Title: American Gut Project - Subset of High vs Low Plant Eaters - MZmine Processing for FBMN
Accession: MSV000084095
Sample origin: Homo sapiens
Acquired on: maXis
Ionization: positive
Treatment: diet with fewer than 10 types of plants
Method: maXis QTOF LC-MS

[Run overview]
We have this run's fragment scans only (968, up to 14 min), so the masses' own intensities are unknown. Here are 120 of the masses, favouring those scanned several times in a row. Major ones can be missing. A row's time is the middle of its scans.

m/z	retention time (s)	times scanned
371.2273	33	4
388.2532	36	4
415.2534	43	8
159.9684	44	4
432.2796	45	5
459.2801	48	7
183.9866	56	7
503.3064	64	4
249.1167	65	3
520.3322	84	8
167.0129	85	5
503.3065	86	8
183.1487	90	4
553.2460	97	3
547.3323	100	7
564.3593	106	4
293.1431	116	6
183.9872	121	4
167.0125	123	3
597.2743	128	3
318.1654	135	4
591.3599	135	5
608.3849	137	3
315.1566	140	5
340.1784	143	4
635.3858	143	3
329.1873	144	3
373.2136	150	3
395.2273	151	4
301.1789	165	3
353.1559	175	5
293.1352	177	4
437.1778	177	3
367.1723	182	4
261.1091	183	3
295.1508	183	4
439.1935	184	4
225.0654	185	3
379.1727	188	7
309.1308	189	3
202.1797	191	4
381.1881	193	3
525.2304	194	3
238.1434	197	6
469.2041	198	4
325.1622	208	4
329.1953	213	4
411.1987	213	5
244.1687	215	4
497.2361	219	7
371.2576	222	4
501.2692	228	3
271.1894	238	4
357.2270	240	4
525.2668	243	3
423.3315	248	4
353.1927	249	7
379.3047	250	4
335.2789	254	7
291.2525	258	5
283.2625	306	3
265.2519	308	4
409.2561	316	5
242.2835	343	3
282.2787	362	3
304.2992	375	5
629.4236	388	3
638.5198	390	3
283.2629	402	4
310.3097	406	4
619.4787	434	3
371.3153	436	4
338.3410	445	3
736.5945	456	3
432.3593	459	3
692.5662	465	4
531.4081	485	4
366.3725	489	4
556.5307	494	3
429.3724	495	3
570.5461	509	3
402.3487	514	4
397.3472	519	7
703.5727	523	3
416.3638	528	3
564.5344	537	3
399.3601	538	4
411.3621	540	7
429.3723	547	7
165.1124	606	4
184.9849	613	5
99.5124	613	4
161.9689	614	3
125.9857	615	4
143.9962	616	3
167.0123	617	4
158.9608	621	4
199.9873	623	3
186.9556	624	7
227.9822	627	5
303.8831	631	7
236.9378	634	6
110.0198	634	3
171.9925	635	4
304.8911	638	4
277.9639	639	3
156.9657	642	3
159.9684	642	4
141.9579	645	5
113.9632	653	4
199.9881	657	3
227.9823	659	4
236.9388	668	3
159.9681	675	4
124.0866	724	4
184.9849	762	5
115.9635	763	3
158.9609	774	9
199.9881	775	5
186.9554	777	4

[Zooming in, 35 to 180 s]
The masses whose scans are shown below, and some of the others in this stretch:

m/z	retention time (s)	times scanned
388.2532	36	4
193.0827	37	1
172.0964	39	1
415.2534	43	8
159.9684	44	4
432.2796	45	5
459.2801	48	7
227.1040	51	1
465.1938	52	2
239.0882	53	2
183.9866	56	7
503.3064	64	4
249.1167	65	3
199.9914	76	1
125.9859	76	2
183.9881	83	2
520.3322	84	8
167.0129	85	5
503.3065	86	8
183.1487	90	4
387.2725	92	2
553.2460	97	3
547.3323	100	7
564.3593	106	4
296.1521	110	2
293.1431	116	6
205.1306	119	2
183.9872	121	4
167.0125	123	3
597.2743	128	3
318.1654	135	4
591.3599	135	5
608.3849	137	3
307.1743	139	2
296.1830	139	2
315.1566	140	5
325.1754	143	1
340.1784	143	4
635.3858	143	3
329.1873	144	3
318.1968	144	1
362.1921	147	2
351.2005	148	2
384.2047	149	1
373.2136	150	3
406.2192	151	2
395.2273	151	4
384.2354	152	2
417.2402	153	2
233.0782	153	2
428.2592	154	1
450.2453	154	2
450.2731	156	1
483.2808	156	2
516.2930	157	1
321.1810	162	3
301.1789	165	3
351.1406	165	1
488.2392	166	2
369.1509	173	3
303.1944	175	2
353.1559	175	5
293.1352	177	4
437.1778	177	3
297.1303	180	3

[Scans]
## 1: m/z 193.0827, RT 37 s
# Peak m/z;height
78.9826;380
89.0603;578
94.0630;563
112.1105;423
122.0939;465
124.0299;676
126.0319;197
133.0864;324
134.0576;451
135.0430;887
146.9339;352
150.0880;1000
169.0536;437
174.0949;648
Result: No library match. No formula scored well. Fragments with one fitting formula: 89.0603 C4H9O2+. Often a marker: 89.0603 (polyethylene glycol unit); isomers are possible.

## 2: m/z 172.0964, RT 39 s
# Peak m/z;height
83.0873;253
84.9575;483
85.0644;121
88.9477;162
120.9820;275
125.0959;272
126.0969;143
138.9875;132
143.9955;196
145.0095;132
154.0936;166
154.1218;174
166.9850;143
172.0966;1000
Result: The ion is C8H14NO3+. Much of the strong signal is not assigned to this ion.

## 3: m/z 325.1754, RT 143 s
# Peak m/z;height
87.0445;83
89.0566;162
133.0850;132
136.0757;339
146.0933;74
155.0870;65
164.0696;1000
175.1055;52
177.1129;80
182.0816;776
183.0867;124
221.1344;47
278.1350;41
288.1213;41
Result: C16H25N2O5+; most likely C16H24N2O5 as [M+H]+. No structure assigned. (p = 0.80).
Peak assignments:
  87.0445 C4H7O2+
  133.0850 C6H13O3+
  136.0757 C8H10NO+
  164.0696 C9H10NO2+
  182.0816 C9H12NO3+

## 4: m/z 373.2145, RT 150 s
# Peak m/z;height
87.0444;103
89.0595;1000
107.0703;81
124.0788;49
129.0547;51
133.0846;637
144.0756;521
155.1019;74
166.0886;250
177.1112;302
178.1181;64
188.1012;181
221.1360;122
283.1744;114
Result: Probably not a sample metabolite as such: magnesium adduct ion, MgC11H33N4O8+. (p = 0.58)

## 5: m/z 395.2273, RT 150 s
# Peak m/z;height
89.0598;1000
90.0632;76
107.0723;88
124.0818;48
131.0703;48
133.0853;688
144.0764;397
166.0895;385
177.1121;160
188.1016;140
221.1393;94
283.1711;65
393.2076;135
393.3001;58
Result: Tentative composition C18H35O9+. This scan alone may not settle the call. (p = 0.79).
Peak assignments:
  89.0598 C4H9O2+
  131.0703 C6H11O3+
  133.0853 C6H13O3+
  177.1121 C8H17O4+

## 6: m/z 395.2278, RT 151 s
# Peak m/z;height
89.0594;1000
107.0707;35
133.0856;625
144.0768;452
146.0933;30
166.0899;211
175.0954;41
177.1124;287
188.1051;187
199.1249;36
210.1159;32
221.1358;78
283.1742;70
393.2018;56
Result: Tentative composition C18H35O9+. This scan alone may not settle the call. (p = 0.78).
Peak assignments:
  89.0594 C4H9O2+
  133.0856 C6H13O3+
  175.0954 C8H15O4+
  177.1124 C8H17O4+
  283.1742 C12H27O7+

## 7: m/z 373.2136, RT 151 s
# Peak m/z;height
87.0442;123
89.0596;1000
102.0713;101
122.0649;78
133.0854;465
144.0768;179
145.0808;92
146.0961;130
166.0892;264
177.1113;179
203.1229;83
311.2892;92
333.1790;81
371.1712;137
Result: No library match. No formula scored well. Fragments with one fitting formula: 146.0961 C10H12N+, 89.0596 C4H9O2+, 87.0442 C4H7O2+. Often a marker: 89.0596 (polyethylene glycol unit); isomers are possible.

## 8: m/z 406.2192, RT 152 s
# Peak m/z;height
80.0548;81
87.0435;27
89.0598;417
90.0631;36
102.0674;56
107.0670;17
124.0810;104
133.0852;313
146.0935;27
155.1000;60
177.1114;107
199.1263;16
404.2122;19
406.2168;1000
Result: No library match. No formula scored well. Fragments with one fitting formula: 89.0598 C4H9O2+, 87.0435 C4H7O2+. Often a marker: 89.0598 (polyethylene glycol unit); isomers are possible.

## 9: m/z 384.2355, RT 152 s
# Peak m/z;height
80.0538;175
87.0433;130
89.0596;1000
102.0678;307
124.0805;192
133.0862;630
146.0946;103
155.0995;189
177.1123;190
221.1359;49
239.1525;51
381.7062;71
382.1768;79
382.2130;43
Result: C18H35NNaO6+; most likely C18H35NO6 as [M+Na]+. No structure assigned. (p = 0.84). Class: Carboxylic acids and derivatives. This ion alone may not settle the call.
Peak assignments:
  87.0433 C4H7O2+
  89.0596 C4H9O2+
  133.0862 C6H13O3+
  146.0946 C8H13NNa+
  177.1123 C8H17O4+

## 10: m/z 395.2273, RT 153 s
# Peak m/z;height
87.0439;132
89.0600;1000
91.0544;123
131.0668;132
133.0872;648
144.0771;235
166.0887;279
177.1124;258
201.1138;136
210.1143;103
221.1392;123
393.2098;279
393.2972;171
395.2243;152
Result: Tentative composition C18H35O9+. This scan alone may not settle the call.

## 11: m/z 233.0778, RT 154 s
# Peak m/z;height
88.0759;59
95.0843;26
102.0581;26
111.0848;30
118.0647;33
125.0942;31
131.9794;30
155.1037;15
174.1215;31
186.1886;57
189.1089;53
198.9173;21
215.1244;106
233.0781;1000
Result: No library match. No formula scored well. Fragments with one fitting formula: 88.0759 C4H10NO+.

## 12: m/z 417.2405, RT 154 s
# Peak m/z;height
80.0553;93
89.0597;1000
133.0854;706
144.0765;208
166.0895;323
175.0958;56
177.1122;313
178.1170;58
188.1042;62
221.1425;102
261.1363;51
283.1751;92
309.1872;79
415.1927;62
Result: Probably not a sample metabolite as such: magnesium adduct ion, MgC13H37N4O9+. (p = 0.59)

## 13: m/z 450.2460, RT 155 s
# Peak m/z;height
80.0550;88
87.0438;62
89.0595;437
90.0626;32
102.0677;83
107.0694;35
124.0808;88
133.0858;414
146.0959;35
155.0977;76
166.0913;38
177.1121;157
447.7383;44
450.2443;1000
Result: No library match. No formula scored well. Fragments with one fitting formula: 146.0959 C10H12N+, 133.0858 C6H13O3+, 107.0694 C4H11O3+, 89.0595 C4H9O2+, 87.0438 C4H7O2+. Often a marker: 133.0858 (polyethylene glycol unit), 89.0595 (polyethylene glycol unit); isomers are possible.

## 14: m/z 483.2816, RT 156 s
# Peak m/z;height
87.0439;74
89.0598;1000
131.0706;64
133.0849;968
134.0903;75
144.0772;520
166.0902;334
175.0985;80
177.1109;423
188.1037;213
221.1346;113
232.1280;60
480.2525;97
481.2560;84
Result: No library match. No formula scored well. Fragments with one fitting formula: 131.0706 C6H11O3+, 89.0598 C4H9O2+, 87.0439 C4H7O2+. Often a marker: 89.0598 (polyethylene glycol unit); isomers are possible.

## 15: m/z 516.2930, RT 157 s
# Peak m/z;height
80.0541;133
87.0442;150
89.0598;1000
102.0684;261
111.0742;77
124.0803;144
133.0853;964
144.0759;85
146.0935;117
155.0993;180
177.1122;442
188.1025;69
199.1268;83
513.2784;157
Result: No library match. No formula scored well. Fragments with one fitting formula: 144.0759 C5H10N3O2+, 89.0598 C4H9O2+, 87.0442 C4H7O2+. Often a marker: 89.0598 (polyethylene glycol unit); isomers are possible.

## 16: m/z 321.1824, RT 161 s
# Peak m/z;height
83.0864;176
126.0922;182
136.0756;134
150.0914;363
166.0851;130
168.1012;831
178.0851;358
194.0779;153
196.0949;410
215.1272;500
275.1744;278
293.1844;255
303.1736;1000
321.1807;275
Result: C17H25N2O4+; most likely C17H24N2O4 as [M+H]+. No structure assigned. (p = 0.87).
Peak assignments:
  136.0756 C8H10NO+
  150.0914 C9H12NO+
  166.0851 C9H12NO2+
  168.1012 C9H14NO2+
  178.0851 C10H12NO2+
  215.1272 C11H19O4+
  275.1744 C16H23N2O2+ loss of CH2O2
  293.1844 C16H25N2O3+ loss of CO
  321.1807 C17H25N2O4+ (precursor)

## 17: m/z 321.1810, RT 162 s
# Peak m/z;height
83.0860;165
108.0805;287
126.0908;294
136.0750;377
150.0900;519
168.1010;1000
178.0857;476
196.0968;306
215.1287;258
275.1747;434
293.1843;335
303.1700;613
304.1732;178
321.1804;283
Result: C17H25N2O4+; most likely C17H24N2O4 as [M+H]+. No structure assigned. (p = 0.90).
Peak assignments:
  83.0860 C6H11+
  108.0805 C7H10N+
  126.0908 C7H12NO+
  136.0750 C8H10NO+
  150.0900 C9H12NO+
  168.1010 C9H14NO2+
  178.0857 C10H12NO2+
  196.0968 C10H14NO3+
  275.1747 C16H23N2O2+ loss of CH2O2
  293.1843 C16H25N2O3+ loss of CO
  303.1700 C17H23N2O3+ loss of H2O
  321.1804 C17H25N2O4+ (precursor)

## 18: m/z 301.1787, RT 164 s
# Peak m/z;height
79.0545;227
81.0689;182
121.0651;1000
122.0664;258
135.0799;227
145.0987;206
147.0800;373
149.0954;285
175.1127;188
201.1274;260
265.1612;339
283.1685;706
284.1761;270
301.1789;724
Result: The ion is C19H25O3+. (p = 0.98).
Peak assignments:
  79.0545 C6H7+
  81.0689 C6H9+
  121.0651 C8H9O+
  135.0799 C9H11O+
  147.0800 C10H11O+
  149.0954 C10H13O+
  201.1274 C14H17O+
  283.1685 C19H23O2+ loss of H2O
  284.1761 C19H24O2+•
  301.1789 C19H25O3+ (precursor)

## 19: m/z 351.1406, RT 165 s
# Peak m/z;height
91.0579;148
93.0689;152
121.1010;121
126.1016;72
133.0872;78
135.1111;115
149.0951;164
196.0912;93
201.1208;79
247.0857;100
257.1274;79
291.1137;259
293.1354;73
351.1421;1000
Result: Tentative composition C16H24NaO7+.

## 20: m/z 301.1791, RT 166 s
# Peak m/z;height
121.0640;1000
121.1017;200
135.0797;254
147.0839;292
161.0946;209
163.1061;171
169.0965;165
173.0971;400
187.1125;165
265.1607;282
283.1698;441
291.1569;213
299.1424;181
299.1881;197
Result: The ion is C19H25O3+.

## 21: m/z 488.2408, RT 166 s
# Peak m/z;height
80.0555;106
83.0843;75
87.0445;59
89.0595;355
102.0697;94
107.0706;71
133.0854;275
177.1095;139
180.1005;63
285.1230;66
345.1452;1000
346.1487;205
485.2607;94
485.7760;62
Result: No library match. No formula scored well. Fragments with one fitting formula: 107.0706 C4H11O3+, 89.0595 C4H9O2+, 87.0445 C4H7O2+. Often a marker: 89.0595 (polyethylene glycol unit); isomers are possible.

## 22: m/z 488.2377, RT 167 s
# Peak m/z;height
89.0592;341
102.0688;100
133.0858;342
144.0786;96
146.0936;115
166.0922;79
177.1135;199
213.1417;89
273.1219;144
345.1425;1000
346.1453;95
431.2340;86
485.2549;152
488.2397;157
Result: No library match. No formula scored well. Fragments with one fitting formula: 133.0858 C6H13O3+, 89.0592 C4H9O2+. Often a marker: 133.0858 (polyethylene glycol unit), 89.0592 (polyethylene glycol unit); isomers are possible.

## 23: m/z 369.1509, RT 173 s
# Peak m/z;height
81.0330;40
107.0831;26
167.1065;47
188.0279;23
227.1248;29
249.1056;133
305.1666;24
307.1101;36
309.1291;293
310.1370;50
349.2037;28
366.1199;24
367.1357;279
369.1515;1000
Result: Tentative composition C16H26NaO8+.

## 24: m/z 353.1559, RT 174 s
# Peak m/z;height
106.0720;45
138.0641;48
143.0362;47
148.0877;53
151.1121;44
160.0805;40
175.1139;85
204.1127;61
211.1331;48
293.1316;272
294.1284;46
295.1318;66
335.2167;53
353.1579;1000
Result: Tentative composition C16H26NaO7+. This scan alone may not settle the call.

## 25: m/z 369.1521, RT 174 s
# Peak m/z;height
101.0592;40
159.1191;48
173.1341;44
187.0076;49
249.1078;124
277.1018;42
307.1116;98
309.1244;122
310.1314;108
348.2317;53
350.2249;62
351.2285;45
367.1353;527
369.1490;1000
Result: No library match. No formula scored well.

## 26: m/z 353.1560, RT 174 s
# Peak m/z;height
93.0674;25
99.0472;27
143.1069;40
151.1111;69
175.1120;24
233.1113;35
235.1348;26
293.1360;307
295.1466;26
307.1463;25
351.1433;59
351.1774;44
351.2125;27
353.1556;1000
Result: Tentative composition C16H26NaO7+. (p = 0.83).
Peak assignments:
  143.1069 C8H15O2+
  151.1111 C10H15O+
  175.1120 C12H15O+
  293.1360 C14H22NaO5+ loss of C2H4O2
  353.1556 C16H26NaO7+ (precursor)

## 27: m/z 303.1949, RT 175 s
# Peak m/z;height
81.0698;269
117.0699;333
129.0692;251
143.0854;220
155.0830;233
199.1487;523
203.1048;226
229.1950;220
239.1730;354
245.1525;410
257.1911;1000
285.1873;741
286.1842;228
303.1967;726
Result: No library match. No formula scored well. Losses from the precursor: C2H2O3 to 229.1950. Fragments with one fitting formula: 143.0854 C11H11+, 129.0692 C10H9+, 117.0699 C9H9+, 81.0698 C6H9+.

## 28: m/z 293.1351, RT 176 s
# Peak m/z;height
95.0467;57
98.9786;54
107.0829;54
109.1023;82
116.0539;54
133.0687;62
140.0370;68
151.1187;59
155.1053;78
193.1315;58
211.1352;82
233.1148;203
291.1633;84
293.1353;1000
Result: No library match. No formula scored well. Losses from the precursor: C2H4O2 to 233.1148.

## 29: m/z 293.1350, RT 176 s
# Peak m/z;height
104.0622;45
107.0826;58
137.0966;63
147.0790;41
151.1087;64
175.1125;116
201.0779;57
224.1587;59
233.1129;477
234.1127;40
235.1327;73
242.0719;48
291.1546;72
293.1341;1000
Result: Tentative composition C14H22NaO5+.

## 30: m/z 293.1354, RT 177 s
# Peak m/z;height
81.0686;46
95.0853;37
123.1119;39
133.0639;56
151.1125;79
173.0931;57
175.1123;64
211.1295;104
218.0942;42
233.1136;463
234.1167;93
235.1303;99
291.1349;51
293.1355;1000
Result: The ion is C14H22NaO5+. (p = 0.94).
Peak assignments:
  95.0853 C7H11+
  133.0639 C9H9O+
  173.0931 C10H14NaO+
  175.1123 C12H15O+
  211.1295 C10H20NaO3+ loss of C4H2O2
  233.1136 C12H18NaO3+ loss of C2H4O2
  235.1303 C12H20NaO3+ loss of C2H2O2
  293.1355 C14H22NaO5+ (precursor)

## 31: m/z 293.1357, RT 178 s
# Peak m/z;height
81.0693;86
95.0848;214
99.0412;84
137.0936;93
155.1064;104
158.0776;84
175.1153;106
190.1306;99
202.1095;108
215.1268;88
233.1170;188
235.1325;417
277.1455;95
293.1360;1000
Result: Tentative composition C14H22NaO5+.

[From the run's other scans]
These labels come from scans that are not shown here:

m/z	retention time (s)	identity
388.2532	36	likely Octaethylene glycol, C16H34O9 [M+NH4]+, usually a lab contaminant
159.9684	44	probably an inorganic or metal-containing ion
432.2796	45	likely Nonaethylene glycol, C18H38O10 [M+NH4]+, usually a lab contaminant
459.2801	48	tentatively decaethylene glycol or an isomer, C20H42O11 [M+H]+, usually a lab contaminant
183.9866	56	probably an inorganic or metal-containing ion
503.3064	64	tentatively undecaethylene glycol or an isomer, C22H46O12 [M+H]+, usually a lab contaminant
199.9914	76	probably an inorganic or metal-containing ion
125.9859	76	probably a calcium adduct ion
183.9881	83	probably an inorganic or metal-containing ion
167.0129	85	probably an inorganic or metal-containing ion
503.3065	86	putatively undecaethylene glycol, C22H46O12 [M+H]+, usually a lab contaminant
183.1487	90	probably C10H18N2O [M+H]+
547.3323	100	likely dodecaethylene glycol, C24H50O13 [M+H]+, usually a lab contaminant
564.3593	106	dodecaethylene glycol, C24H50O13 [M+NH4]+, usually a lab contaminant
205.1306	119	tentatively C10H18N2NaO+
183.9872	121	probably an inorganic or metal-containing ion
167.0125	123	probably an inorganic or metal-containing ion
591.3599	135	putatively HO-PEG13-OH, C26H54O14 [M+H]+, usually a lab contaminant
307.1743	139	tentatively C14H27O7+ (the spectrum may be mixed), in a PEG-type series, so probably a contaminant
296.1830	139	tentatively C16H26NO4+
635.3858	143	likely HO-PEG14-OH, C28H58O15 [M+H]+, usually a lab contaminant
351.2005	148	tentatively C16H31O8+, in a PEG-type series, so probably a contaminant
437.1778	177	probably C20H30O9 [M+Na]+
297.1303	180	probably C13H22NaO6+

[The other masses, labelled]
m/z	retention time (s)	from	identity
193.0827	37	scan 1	unknown
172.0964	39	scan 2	probably C8H14NO3+ (the spectrum may be mixed)
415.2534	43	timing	probably [M+H]+ of the molecule that gives 432.2796 (likely Nonaethylene glycol), usually a lab contaminant
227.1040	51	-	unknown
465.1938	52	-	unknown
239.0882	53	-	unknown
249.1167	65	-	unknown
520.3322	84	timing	probably [M+NH4]+ of the molecule that gives 503.3065 (putatively undecaethylene glycol), usually a lab contaminant
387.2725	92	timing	probably [2M+Na]+ of the molecule that gives 183.1487 (C10H18N2O)
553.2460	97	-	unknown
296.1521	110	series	likely an ethoxylated polymer, in a series 44.026 Da apart in neutral mass
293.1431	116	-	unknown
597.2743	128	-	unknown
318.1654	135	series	likely an ethoxylated polymer, in a series 44.026 Da apart in neutral mass
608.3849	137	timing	probably [M+NH4]+ of the molecule that gives 591.3599 (putatively HO-PEG13-OH), usually a lab contaminant
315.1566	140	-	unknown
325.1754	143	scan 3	probably C16H24N2O5 [M+H]+
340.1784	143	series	likely an ethoxylated polymer, in a series 44.026 Da apart in neutral mass
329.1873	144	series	likely an ethoxylated polymer, in a series 44.026 Da apart in neutral mass
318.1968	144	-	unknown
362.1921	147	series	likely an ethoxylated polymer, in a series 44.026 Da apart in neutral mass
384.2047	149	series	likely an ethoxylated polymer, in a series 44.026 Da apart in neutral mass
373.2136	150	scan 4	probably a magnesium adduct ion, in a PEG-type series, so probably a contaminant
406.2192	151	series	likely an ethoxylated polymer, in a series 44.026 Da apart in neutral mass
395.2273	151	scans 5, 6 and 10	tentatively C18H35O9+, in a PEG-type series, so probably a contaminant
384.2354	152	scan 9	probably C18H35NO6 [M+Na]+
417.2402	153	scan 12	probably a magnesium adduct ion, in a PEG-type series, so probably a contaminant
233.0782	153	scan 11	unknown
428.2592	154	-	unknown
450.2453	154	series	likely an ethoxylated polymer, in a series 44.026 Da apart in neutral mass
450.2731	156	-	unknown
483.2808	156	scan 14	unknown
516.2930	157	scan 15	unknown
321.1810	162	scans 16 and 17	probably C17H24N2O4 [M+H]+
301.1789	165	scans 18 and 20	C19H25O3+
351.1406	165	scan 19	tentatively C16H24NaO7+
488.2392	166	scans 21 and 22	unknown
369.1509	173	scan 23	tentatively C16H26NaO8+
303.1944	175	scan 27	unknown
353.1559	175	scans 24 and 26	tentatively C16H26NaO7+
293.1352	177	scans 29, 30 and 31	tentatively C14H22NaO5+

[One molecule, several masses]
- At 45 s, 2 masses probably come from one molecule, likely Nonaethylene glycol (C18H38O10), usually a lab contaminant: 432.2796 [M+NH4]+ and 415.2534 [M+H]+.
- At 86 s, 2 masses probably come from one molecule, putatively undecaethylene glycol (C22H46O12), usually a lab contaminant: 503.3065 [M+H]+ and 520.3322 [M+NH4]+.
- At 90 s, 2 masses probably come from one molecule, C10H18N2O: 183.1487 [M+H]+ and 387.2725 [2M+Na]+.
- At 135 s, 2 masses probably come from one molecule, putatively HO-PEG13-OH (C26H54O14), usually a lab contaminant: 591.3599 [M+H]+ and 608.3849 [M+NH4]+.